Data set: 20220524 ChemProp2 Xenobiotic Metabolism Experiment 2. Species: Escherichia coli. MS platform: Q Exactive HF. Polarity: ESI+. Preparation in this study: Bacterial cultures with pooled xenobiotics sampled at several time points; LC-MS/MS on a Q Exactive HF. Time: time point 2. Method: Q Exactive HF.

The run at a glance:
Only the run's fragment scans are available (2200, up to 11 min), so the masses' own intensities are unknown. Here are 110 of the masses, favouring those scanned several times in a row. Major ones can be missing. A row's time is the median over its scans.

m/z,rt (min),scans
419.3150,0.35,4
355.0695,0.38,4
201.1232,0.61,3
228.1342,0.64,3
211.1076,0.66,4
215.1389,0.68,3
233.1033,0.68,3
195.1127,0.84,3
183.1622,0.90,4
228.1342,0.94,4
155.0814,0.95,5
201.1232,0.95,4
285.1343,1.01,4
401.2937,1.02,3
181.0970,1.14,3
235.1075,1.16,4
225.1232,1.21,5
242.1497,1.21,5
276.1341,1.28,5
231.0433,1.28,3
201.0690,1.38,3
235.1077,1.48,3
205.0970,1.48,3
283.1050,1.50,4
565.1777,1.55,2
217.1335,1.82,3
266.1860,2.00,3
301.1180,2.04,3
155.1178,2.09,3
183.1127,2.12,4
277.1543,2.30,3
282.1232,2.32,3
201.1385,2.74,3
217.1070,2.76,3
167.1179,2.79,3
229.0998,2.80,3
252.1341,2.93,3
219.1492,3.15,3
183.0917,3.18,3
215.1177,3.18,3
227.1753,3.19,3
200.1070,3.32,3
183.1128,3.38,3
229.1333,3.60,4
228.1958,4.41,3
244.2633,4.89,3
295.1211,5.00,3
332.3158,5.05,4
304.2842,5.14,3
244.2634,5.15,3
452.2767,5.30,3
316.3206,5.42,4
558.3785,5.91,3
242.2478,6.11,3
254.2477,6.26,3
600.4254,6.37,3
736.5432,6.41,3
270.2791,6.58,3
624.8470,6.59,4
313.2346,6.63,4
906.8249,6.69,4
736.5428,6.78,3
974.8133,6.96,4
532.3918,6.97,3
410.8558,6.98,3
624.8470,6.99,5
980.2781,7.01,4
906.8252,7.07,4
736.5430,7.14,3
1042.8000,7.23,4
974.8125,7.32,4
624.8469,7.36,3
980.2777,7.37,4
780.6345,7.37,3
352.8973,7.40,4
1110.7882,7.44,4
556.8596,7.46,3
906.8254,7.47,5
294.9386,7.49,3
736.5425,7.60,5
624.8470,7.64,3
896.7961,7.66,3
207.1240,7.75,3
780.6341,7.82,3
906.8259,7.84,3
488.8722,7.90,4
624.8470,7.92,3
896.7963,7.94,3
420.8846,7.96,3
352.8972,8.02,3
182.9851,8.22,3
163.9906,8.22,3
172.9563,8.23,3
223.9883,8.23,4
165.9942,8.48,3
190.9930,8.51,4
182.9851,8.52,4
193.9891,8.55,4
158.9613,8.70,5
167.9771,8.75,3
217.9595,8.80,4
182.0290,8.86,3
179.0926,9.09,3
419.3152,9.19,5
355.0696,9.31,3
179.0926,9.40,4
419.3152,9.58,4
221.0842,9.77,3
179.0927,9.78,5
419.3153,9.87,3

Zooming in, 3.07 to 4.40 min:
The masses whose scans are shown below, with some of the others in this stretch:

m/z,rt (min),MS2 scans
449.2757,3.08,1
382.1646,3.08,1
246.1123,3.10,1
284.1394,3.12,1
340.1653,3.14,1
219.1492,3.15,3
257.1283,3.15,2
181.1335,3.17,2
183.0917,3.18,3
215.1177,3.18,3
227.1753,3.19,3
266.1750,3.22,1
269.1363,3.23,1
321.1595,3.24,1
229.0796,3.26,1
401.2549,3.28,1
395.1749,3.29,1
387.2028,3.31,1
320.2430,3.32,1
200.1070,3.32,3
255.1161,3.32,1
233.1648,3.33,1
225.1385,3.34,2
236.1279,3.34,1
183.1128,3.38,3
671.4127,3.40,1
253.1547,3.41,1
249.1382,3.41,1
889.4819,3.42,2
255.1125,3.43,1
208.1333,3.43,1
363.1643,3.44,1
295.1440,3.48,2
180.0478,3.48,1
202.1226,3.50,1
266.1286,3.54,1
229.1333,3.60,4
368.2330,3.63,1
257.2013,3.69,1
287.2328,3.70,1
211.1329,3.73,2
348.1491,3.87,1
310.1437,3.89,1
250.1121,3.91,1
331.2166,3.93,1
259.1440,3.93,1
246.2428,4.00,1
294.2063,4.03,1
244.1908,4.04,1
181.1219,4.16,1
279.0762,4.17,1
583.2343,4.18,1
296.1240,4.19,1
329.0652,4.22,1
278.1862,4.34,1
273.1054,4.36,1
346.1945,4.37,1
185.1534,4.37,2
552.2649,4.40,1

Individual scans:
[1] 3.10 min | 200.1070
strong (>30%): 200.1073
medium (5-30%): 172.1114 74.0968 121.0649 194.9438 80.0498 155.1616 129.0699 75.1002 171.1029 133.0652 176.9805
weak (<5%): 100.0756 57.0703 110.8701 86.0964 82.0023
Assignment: Tentative composition C13H14NO+. Estimated probability 0.51.
Fragment ions: 200.1073 C13H14NO+ precursor; 172.1114 C12H14N+; 133.0652 C9H9O+; 129.0699 C10H9+; 121.0649 C8H9O+; 100.0756 C5H10NO+; 80.0498 C5H6N+; 57.0703 C4H9+

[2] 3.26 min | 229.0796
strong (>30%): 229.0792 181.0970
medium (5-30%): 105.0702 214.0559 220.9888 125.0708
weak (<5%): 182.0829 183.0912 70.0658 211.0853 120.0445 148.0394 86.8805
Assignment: Tentative composition C13H13N2S+. This spectrum alone may not be enough to confirm it.

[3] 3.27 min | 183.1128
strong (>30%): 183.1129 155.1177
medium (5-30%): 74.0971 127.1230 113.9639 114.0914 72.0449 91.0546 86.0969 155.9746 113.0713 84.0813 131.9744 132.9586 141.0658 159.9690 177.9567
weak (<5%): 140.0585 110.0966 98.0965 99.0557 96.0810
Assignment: Tentative composition C9H15N2O2+. This spectrum alone may not be enough to confirm it. Estimated probability 0.82.
Chance of each structure for C9H14N2O2 [M+H]+: Cyclo(dehydroala-Leu), C=C1NC(=O)C(CC(C)C)NC1=O 16%; Cyclo-(dehydroAla-Ile), C=C1NC(=O)C(C(C)CC)NC1=O 3%; something else 81%
Fragment ions: 183.1129 C9H15N2O2+ precursor; 155.1177 C8H15N2O+; 141.0658 C6H9N2O2+; 140.0585 C6H8N2O2+•; 127.1230 C7H15N2+; 114.0914 C6H12NO+; 113.0713 C5H9N2O+; 110.0966 C7H12N+; 99.0557 C4H7N2O+; 98.0965 C6H12N+; 96.0810 C6H10N+; 91.0546 C7H7+; 86.0969 C5H12N+; 84.0813 C5H10N+; 74.0971 C4H12N+; 72.0449 C3H6NO+

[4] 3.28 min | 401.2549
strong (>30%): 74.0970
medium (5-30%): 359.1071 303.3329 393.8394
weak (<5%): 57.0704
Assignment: Fragments with one fitting formula: 74.0970 C4H12N+. Candidate ion formulas, none certain: C22H33N4O3+ 0.15. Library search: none.

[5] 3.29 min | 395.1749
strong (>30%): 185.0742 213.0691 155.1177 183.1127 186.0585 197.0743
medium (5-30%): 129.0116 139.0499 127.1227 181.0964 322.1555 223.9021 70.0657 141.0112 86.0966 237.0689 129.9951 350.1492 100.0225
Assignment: Fragments with one fitting formula: 155.1177 C8H15N2O+, 139.0499 C6H7N2O2+, 127.1227 C7H15N2+, 86.0966 C5H12N+, 70.0657 C4H8N+. Candidate ion formulas, none certain: C18H27N4O4S+ 0.09. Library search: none.

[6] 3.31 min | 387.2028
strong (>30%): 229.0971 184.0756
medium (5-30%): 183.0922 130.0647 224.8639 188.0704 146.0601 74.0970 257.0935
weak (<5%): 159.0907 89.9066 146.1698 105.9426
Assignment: Candidate ion formulas, none certain: C20H27N4O4+ 0.69. The first would be C20H26N4O4 as [M+H]+. If C20H27N4O4+: assigned product ions: 229.0971 C13H13N2O2+, 188.0704 C11H10NO2+, 184.0756 C12H10NO+, 183.0922 C12H11N2+, 146.0601 C9H8NO+, 130.0647 C9H8N+, 74.0970 C4H12N+. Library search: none.

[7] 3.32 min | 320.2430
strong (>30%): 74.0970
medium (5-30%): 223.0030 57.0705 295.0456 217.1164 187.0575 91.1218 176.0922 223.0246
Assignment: Tentative composition C16H34NO5+. Estimated probability 0.74.
Fragment ions: 176.0922 C7H14NO4+; 74.0970 C4H12N+; 57.0705 C4H9+

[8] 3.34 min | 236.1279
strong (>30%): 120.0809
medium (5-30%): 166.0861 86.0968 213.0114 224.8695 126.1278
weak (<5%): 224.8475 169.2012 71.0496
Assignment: [M+H]+ of C13H17NO3; best candidate, uncertain: Phe-C4:0, CCCC(=O)NC(Cc1ccccc1)C(=O)O. Estimated probability 0.52. Likely class: Carboxylic acids and derivatives.
Chance of each structure for C13H17NO3 [M+H]+: Phe-C4:0, CCCC(=O)NC(Cc1ccccc1)C(=O)O 52%; 2-(2-methylpropanoylamino)-3-phenylpropanoic acid, CC(C)C(=O)NC(Cc1ccccc1)C(=O)O 18%; something else 30%
Fragment ions: 166.0861 C9H12NO2+; 120.0809 C8H10N+; 86.0968 C5H12N+

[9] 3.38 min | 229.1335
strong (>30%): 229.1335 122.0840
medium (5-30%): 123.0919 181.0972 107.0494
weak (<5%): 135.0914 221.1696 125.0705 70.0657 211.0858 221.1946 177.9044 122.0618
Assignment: Likely formula C14H16N2O ([M+H]+, ion C14H17N2O+). Estimated probability 0.89.
Chance of each structure for C14H16N2O [M+H]+: 2-(3,6-dimethylpyrazin-2-yl)-1-phenylethanol, Cc1cnc(C)c(CC(O)c2ccccc2)n1 11%; something else 89%
Fragment ions: 229.1335 C14H17N2O+ precursor; 135.0914 C8H11N2+; 125.0705 C6H9N2O+; 123.0919 C7H11N2+; 122.0840 C7H10N2+•; 107.0494 C7H7O+; 70.0657 C4H8N+

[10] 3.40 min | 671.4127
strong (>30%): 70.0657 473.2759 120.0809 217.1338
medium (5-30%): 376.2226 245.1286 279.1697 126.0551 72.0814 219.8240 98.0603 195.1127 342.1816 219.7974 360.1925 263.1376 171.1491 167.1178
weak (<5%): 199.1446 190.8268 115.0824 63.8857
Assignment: Tentatively CC(C)CC(NC(=O)C(Cc1ccccc1)NC(=O)C1CCCN1C(=O)C1CCCN1C(=O)C(NC(=O)C(N)C(C)C)C(C)C)C(=O)O or a related isomer (C35H54N6O7, [M+H]+). Estimated probability 0.61. Likely class: Polypeptides.
Fragment ions: 473.2759 C25H37N4O5+; 376.2226 C20H30N3O4+; 360.1925 C19H26N3O4+; 342.1816 C19H24N3O3+; 279.1697 C15H23N2O3+; 245.1286 C14H17N2O2+; 217.1338 C13H17N2O+; 195.1127 C10H15N2O2+; 171.1491 C9H19N2O+; 167.1178 C9H15N2O+; 126.0551 C6H8NO2+; 120.0809 C8H10N+; 98.0603 C5H8NO+; 72.0814 C4H10N+; 70.0657 C4H8N+

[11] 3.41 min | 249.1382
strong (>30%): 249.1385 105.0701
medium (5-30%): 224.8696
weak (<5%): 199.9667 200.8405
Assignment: Ion formula C17H17N2+; adduct and structure open. Estimated probability 0.96.
Fragment ions: 249.1385 C17H17N2+ precursor; 105.0701 C8H9+

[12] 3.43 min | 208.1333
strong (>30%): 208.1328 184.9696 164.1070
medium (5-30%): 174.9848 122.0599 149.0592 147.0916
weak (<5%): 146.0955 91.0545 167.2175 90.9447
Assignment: Tentative composition C12H18NO2+.

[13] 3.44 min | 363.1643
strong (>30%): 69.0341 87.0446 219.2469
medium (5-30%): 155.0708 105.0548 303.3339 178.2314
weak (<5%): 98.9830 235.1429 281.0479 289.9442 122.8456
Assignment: [M+H]+ of C16H26O9; best candidate, uncertain: CC(O)CC(=O)OC(C)CC(=O)OC(C)CC(=O)OC(C)CC(=O)O. Estimated probability 0.53. Likely class: Carboxylic acids and derivatives.
Chance of each structure for C16H26O9 [M+H]+: CC(O)CC(=O)OC(C)CC(=O)OC(C)CC(=O)OC(C)CC(=O)O 53%; something else 47%
Fragment ions: 155.0708 C8H11O3+; 105.0548 C4H9O3+; 87.0446 C4H7O2+; 69.0341 C4H5O+

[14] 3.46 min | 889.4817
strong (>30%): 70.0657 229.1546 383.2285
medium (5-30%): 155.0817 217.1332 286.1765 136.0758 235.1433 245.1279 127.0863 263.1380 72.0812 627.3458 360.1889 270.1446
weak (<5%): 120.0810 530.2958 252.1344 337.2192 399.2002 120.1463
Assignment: Tentatively CCC(C)C(NC(=O)C1CCCN1C(=O)CNC(=O)C1CCCN1C(=O)C(Cc1ccccc1)NC(=O)C1CCCN1C(=O)C(Cc1ccc(O)cc1)NC(=O)C(N)C(C)C)C(=O)O or a related isomer (C46H64N8O10, [M+H]+). Estimated probability 0.52. Likely class: Carboxylic acids and derivatives.
Chance of each structure for C46H64N8O10 [M+H]+: CCC(C)C(NC(=O)C1CCCN1C(=O)CNC(=O)C1CCCN1C(=O)C(Cc1ccccc1)NC(=O)C1CCCN1C(=O)C(Cc1ccc(O)cc1)NC(=O)C(N)C(C)C)C(=O)O 23%; CCC(C)C(NC(=O)C1CCCN1C(=O)CNC(=O)C1CCCN1C(=O)C(Cc1ccccc1)NC(=O)C1CCCN1C(=O)C(NC(=O)C(N)Cc1ccc(O)cc1)C(C)C)C(=O)O (in silico) 3%; something else 74%
Fragment ions: 360.1889 C14H26N5O6+; 337.2192 C12H29N6O5+; 286.1765 C13H24N3O4+; 270.1446 C12H20N3O4+; 252.1344 C12H18N3O3+; 245.1279 C14H17N2O2+; 235.1433 C11H17N5O+•; 229.1546 C11H21N2O3+; 217.1332 C13H17N2O+; 155.0817 C7H11N2O2+; 136.0758 C8H10NO+; 127.0863 C6H11N2O+; 120.0810 C8H10N+; 72.0812 C4H10N+; 70.0657 C4H8N+

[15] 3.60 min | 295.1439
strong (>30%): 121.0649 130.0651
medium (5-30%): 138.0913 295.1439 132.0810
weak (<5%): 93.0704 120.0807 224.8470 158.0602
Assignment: Ion formula C18H19N2O2+; adduct and structure open. Estimated probability 1.00. Likely class: Indoles and derivatives.
Fragment ions: 295.1439 C18H19N2O2+ precursor; 138.0913 C8H12NO+; 132.0810 C9H10N+; 130.0651 C9H8N+; 121.0649 C8H9O+

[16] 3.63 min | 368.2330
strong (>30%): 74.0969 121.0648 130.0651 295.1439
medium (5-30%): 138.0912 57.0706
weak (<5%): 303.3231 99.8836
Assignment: Best formula C22H29N3O2 as [M+H]+; not identified further.
Fragment ions: 295.1439 C18H19N2O2+; 138.0912 C8H12NO+; 130.0651 C9H8N+; 121.0648 C8H9O+; 74.0969 C4H12N+; 57.0706 C4H9+

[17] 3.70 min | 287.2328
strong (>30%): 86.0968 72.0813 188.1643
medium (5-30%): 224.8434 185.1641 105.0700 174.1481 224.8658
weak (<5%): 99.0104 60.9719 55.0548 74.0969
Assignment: Likely formula C15H30N2O3 ([M+H]+, ion C15H31N2O3+). Estimated probability 0.98. Likely class: Carboxylic acids and derivatives.
Fragment ions: 188.1643 C10H22NO2+; 185.1641 C10H21N2O+; 174.1481 C9H20NO2+; 105.0700 C8H9+; 86.0968 C5H12N+; 74.0969 C4H12N+; 72.0813 C4H10N+; 55.0548 C4H7+

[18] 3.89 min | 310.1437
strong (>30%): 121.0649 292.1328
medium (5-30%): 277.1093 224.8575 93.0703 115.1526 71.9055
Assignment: Likely formula C19H19NO3 ([M+H]+, ion C19H20NO3+). Estimated probability 0.82.
Fragment ions: 292.1328 C19H18NO2+; 277.1093 C18H15NO2+•; 121.0649 C8H9O+; 93.0703 C7H9+

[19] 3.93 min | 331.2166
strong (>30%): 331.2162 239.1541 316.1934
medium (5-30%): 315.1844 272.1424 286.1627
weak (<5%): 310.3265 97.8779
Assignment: Leucomalachite green, CN(C)c1ccc(C(c2ccccc2)c2ccc(N(C)C)cc2)cc1; C23H26N2, [M+H]+. No standard was run. Estimated probability 0.93.
Chance of each structure for C23H26N2 [M+H]+: Leucomalachite green, CN(C)c1ccc(C(c2ccccc2)c2ccc(N(C)C)cc2)cc1 93%; something else 7%
Fragment ions: 331.2162 C23H27N2+ precursor; 316.1934 C22H24N2+•; 239.1541 C16H19N2+

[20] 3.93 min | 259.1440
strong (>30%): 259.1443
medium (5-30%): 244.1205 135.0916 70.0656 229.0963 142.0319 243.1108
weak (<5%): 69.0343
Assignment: Ion formula C15H19N2O2+; adduct and structure open. Estimated probability 0.99.
Fragment ions: 259.1443 C15H19N2O2+ precursor; 244.1205 C14H16N2O2+•; 135.0916 C8H11N2+; 70.0656 C4H8N+; 69.0343 C4H5O+

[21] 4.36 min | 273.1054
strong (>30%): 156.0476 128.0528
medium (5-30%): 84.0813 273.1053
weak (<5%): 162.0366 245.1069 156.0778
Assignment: Ion formula C15H17N2OS+; adduct and structure open. Estimated probability 0.97.
Fragment ions: 273.1053 C15H17N2OS+ precursor; 156.0476 C7H10NOS+; 128.0528 C6H10NS+; 84.0813 C5H10N+

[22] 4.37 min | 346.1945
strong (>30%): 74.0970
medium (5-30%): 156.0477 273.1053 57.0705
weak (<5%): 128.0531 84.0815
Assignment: Best formula C19H27N3OS as [M+H]+; not identified further.
Fragment ions: 273.1053 C15H17N2OS+; 156.0477 C7H10NOS+; 128.0531 C6H10NS+; 74.0970 C4H12N+; 57.0705 C4H9+

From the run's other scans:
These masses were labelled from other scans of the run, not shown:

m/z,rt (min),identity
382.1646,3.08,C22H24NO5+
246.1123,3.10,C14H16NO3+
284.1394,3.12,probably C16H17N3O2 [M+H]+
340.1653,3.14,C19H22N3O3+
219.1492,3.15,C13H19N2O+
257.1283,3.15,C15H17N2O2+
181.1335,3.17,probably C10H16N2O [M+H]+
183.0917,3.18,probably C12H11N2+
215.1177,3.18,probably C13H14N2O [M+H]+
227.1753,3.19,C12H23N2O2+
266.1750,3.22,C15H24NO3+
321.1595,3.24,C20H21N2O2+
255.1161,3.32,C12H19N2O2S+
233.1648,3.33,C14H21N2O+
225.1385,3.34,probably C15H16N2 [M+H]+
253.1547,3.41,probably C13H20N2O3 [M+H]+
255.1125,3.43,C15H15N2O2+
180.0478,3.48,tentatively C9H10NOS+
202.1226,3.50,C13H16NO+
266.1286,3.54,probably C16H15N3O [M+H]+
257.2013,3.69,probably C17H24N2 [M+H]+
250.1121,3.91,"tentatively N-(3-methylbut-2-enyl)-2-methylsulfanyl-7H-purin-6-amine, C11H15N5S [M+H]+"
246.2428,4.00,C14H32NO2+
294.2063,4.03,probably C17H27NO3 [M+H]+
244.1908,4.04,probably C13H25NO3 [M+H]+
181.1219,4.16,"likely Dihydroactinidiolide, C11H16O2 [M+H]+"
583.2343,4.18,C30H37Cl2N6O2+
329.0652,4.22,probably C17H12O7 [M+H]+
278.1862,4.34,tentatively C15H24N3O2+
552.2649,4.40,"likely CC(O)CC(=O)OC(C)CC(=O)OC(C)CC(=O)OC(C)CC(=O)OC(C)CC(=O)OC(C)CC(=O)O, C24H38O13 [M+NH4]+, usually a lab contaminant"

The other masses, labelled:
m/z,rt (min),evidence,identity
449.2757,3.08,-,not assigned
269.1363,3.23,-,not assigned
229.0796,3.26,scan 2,tentatively C13H13N2S+
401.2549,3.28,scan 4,not assigned
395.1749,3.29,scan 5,not assigned
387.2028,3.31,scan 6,not assigned
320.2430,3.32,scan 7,tentatively C16H34NO5+
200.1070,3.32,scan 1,tentatively C13H14NO+
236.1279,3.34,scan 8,"tentatively Phe-C4:0, C13H17NO3 [M+H]+"
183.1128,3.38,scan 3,tentatively C9H15N2O2+
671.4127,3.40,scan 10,"tentatively CC(C)CC(NC(=O)C(Cc1ccccc1)NC(=O)C1CCCN1C(=O)C1CCCN1C(=O)C(NC(=O)C(N)C(C)C)C(C)C)C(=O)O or an isomer, C35H54N6O7 [M+H]+"
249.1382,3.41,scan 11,C17H17N2+
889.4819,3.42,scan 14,"tentatively CCC(C)C(NC(=O)C1CCCN1C(=O)CNC(=O)C1CCCN1C(=O)C(Cc1ccccc1)NC(=O)C1CCCN1C(=O)C(Cc1ccc(O)cc1)NC(=O)C(N)C(C)C)C(=O)O or an isomer, C46H64N8O10 [M+H]+"
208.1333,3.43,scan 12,tentatively C12H18NO2+
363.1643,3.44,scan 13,"tentatively CC(O)CC(=O)OC(C)CC(=O)OC(C)CC(=O)OC(C)CC(=O)O, C16H26O9 [M+H]+"
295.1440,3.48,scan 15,C18H19N2O2+
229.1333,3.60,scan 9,probably C14H16N2O [M+H]+
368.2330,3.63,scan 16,probably C22H29N3O2 [M+H]+
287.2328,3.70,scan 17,probably C15H30N2O3 [M+H]+
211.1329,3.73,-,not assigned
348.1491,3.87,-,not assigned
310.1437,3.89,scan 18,probably C19H19NO3 [M+H]+
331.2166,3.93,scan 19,"Leucomalachite green, C23H26N2 [M+H]+"
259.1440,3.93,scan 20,C15H19N2O2+
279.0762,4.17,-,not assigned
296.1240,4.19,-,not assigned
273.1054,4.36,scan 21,C15H17N2OS+
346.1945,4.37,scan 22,probably C19H27N3OS [M+H]+
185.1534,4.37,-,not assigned